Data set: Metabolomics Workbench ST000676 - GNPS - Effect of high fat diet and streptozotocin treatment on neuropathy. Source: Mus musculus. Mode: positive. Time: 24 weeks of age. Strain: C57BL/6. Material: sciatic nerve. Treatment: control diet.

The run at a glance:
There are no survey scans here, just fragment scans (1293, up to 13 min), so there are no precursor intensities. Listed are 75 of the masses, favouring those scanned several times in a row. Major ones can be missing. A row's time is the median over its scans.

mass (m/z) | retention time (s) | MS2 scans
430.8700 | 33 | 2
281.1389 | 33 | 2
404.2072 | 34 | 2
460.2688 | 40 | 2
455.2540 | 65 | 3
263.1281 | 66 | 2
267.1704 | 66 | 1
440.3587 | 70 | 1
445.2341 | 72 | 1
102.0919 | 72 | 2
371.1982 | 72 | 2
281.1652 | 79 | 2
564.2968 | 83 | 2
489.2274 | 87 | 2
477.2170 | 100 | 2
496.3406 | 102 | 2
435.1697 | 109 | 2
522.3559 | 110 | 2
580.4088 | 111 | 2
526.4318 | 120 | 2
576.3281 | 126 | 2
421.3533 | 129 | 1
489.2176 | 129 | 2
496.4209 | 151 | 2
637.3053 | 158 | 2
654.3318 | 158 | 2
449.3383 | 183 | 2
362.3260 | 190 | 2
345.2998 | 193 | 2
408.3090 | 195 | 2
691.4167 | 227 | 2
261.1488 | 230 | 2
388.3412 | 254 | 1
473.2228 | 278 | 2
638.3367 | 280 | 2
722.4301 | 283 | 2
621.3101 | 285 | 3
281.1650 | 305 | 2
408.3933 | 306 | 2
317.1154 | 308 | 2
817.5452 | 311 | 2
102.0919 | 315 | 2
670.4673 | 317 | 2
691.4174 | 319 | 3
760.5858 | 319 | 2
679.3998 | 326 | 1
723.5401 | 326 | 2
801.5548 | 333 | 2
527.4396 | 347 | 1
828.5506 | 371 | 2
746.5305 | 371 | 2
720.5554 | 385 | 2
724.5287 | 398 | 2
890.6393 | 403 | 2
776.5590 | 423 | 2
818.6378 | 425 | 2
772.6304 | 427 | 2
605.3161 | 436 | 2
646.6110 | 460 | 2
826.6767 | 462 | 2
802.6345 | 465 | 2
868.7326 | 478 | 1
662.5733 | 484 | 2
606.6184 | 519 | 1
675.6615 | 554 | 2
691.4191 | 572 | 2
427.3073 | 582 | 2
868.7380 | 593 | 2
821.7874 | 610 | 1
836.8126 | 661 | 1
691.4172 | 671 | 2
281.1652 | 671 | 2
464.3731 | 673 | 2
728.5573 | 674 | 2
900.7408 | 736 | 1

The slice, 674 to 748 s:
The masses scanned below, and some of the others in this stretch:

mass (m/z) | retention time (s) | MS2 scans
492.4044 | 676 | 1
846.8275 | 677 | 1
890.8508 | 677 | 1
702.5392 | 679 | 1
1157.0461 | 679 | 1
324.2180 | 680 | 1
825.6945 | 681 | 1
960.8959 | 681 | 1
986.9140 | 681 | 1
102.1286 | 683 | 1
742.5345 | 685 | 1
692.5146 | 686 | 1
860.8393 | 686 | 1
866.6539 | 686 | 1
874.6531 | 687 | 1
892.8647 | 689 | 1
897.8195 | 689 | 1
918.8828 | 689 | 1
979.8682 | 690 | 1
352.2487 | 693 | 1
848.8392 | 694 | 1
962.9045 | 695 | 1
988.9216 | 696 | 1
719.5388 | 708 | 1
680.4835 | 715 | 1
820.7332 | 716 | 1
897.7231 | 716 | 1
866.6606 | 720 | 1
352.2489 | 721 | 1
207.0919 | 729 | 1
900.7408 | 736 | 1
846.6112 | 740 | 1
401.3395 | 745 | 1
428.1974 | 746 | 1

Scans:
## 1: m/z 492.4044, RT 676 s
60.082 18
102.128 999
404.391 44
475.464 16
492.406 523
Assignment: Ion formula probably C30H54NO4+.
Assigned peaks: 492.406 = C30H54NO4+ (precursor); 404.391 = C27H50NO+ (loss of C3H4O3); 102.128 = C6H16N+

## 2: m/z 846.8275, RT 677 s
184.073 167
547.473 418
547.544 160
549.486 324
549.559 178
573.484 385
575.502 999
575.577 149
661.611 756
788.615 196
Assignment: Ion formula probably C55H108NO4+. Another ion of the same compound would help confirm this.

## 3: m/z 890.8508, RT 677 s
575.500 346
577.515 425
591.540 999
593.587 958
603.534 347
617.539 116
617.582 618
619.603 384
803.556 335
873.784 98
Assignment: Ion formula probably C57H112NO5+.
Assigned peaks: 619.603 = C41H79O3+; 617.582 = C41H77O3+; 593.587 = C39H77O3+; 591.540 = C38H71O4+; 577.515 = C37H69O4+

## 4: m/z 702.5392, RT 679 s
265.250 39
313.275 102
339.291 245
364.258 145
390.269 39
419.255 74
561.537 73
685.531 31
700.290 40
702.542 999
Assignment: C39H77NO7P+; most likely C39H76NO7P as [M+H]+. No structure assigned.
Assigned peaks: 702.542 = C39H77NO7P+ (precursor); 561.537 = C34H74O3P+; 419.255 = C21H40O6P+; 339.291 = C21H39O3+; 313.275 = C19H37O3+; 265.250 = C18H33O+

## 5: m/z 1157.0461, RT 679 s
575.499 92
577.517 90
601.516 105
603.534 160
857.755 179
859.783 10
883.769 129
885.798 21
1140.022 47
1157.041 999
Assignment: C73H138NO8+; most likely C73H134O8 as [M+NH4]+. No structure assigned.

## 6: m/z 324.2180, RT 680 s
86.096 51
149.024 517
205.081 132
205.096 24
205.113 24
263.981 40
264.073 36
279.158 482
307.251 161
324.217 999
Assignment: Ion formula probably C18H30NO4+. This scan alone may not settle the call.
Assigned peaks: 324.217 = C18H30NO4+ (precursor); 279.158 = C16H23O4+ (loss of C2H7N); 149.024 = C8H5O3+; 86.096 = C5H12N+

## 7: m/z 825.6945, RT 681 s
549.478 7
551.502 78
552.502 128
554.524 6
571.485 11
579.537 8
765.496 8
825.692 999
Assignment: Ion formula probably C53H93O6+.

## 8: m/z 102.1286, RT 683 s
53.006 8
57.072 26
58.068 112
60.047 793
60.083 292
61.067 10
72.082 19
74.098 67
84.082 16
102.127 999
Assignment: Ion formula probably C6H16N+.

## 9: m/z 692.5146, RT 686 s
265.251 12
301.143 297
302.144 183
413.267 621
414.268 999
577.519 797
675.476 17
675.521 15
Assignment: Ion formula probably C37H75NO8P+. Class: Glycerophospholipids.
Assigned peaks: 413.267 = C19H42O7P+

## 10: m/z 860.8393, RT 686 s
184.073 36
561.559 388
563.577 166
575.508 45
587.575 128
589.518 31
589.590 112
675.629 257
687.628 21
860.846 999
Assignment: Ion formula probably C56H110NO4+.
Assigned peaks: 860.846 = C56H110NO4+ (precursor); 675.629 = C44H83O4+; 589.590 = C40H77O2+; 587.575 = C40H75O2+; 563.577 = C38H75O2+; 561.559 = C38H73O2+

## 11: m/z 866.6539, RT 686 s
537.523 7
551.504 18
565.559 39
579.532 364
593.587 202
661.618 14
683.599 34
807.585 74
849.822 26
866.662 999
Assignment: A weak lead: PC 40:1, C48H94NO8P, [M+Na]+. This scan alone may not settle the call.
Assigned peaks: 866.662 = C48H94NNaO8P+ (precursor); 807.585 = C45H85NaO8P+ (loss of C3H9N); 593.587 = C39H77O3+; 565.559 = C37H73O3+

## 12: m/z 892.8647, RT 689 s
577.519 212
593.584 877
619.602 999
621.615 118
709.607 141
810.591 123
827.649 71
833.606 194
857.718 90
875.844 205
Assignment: Ion formula probably C57H114NO5+.
Assigned peaks: 875.844 = C57H111O5+ (loss of NH3); 621.615 = C41H81O3+; 619.602 = C41H79O3+; 593.584 = C39H77O3+

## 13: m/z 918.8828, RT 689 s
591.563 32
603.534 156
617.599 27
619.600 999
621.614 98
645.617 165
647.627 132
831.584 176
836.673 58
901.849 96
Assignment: Ion formula probably C59H116NO5+.
Assigned peaks: 645.617 = C43H81O3+; 621.614 = C41H81O3+; 619.600 = C41H79O3+

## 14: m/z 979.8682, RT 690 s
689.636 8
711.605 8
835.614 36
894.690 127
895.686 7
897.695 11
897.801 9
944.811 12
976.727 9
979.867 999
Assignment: Ion formula probably C62H116NaO6+. Another ion of the same compound would help confirm this.

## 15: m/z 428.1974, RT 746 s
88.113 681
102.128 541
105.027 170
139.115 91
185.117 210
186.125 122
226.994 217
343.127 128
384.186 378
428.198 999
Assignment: By mass alone: 102.128 C6H16N+, 88.113 C5H14N+.

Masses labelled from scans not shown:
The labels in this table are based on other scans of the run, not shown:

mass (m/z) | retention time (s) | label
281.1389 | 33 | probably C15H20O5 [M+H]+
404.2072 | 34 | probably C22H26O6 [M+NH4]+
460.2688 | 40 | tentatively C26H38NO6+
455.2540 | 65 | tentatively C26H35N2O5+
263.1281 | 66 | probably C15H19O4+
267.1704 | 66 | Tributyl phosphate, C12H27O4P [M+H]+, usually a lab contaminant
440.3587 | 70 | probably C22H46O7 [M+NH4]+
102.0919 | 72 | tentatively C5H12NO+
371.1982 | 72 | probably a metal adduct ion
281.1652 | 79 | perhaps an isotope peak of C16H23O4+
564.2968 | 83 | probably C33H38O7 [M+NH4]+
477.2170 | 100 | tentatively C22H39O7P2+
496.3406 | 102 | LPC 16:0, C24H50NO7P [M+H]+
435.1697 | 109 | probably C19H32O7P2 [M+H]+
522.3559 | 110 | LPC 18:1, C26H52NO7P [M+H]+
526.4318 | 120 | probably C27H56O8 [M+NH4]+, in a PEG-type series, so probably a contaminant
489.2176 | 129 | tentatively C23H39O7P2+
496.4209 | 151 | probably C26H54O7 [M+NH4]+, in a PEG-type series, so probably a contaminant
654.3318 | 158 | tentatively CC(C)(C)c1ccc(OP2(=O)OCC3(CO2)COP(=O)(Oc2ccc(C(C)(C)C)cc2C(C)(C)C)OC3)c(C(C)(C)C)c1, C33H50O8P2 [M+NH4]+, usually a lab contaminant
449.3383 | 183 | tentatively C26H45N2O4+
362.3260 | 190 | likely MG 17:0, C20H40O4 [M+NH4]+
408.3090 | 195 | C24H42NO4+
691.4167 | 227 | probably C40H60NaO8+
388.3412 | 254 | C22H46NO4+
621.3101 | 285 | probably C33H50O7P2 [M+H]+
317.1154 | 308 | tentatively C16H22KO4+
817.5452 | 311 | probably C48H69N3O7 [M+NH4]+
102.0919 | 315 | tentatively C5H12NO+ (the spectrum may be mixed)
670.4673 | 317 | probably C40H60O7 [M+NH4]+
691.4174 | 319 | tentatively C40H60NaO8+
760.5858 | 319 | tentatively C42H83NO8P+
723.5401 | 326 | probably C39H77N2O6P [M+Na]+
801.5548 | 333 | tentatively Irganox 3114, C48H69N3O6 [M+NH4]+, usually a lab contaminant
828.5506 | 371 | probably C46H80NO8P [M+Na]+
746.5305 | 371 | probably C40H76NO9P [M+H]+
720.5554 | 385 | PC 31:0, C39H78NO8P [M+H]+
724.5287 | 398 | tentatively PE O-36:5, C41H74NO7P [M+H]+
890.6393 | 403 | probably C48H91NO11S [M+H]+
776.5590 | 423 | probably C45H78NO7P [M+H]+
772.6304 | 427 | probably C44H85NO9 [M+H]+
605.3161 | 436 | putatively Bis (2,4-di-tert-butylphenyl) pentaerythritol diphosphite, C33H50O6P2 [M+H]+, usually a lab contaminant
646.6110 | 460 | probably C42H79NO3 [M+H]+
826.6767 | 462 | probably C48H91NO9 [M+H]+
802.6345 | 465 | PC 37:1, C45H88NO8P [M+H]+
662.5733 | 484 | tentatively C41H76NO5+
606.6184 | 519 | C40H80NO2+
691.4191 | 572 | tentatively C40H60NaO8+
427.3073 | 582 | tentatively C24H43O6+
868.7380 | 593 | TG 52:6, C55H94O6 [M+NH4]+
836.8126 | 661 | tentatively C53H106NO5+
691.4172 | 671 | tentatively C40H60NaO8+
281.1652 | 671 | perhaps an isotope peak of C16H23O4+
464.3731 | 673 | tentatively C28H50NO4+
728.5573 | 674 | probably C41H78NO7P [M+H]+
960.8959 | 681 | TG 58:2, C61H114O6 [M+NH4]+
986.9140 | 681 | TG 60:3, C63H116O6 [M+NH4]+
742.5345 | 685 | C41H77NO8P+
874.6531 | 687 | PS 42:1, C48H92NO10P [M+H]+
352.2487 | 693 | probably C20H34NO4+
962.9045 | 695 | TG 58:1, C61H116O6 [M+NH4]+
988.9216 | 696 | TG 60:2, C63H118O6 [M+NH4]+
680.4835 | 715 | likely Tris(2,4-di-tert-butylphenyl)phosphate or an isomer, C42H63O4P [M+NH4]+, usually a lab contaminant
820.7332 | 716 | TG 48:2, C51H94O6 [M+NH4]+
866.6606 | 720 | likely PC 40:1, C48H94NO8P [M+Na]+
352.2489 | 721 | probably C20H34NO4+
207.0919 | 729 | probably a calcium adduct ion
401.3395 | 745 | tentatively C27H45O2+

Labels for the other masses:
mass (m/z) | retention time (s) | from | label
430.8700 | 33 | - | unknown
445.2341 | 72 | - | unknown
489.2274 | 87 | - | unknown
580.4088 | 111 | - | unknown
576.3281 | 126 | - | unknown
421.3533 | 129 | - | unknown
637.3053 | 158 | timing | probably [M+H]+ of the molecule that gives 654.3318 (C33H50O8P2), usually a lab contaminant
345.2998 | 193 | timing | probably [M+H]+ of the molecule that gives 362.3260 (likely MG 17:0)
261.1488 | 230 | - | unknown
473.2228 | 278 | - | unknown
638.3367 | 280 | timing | probably [M+NH4]+ of the molecule that gives 621.3101 (C33H50O7P2)
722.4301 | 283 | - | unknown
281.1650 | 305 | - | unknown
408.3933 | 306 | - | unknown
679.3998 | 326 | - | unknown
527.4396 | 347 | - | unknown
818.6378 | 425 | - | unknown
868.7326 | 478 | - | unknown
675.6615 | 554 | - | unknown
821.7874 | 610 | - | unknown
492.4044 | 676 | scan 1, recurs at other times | tentatively C30H54NO4+ (perhaps background, or a peak's tail)
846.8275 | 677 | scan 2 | tentatively C55H108NO4+
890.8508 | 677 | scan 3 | tentatively C57H112NO5+
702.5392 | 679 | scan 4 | probably C39H76NO7P [M+H]+
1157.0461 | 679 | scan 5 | probably C73H134O8 [M+NH4]+
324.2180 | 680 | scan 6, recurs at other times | tentatively C18H30NO4+ (perhaps background, or a peak's tail)
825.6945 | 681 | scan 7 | tentatively C53H93O6+
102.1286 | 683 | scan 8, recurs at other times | tentatively C6H16N+ (perhaps background, or a peak's tail)
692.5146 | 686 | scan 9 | tentatively C37H75NO8P+
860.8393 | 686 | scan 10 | tentatively C56H110NO4+
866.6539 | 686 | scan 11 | tentatively PC 40:1, C48H94NO8P [M+Na]+
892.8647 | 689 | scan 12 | tentatively C57H114NO5+
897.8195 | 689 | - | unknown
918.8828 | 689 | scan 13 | tentatively C59H116NO5+
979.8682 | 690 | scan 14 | tentatively C62H116NaO6+
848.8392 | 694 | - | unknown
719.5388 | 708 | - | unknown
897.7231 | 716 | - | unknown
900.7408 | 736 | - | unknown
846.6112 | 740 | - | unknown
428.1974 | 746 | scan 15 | unknown

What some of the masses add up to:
- At 158 s, 2 masses probably come from one molecule, tentatively CC(C)(C)c1ccc(OP2(=O)OCC3(CO2)COP(=O)(Oc2ccc(C(C)(C)C)cc2C(C)(C)C)OC3)c(C(C)(C)C)c1 (C33H50O8P2), usually a lab contaminant: 654.3318 [M+NH4]+ and 637.3053 [M+H]+.
- At 190 s, 2 masses probably come from one molecule, likely MG 17:0 (C20H40O4): 362.3260 [M+NH4]+ and 345.2998 [M+H]+.
- At 285 s, 2 masses probably come from one molecule, C33H50O7P2: 621.3101 [M+H]+ and 638.3367 [M+NH4]+.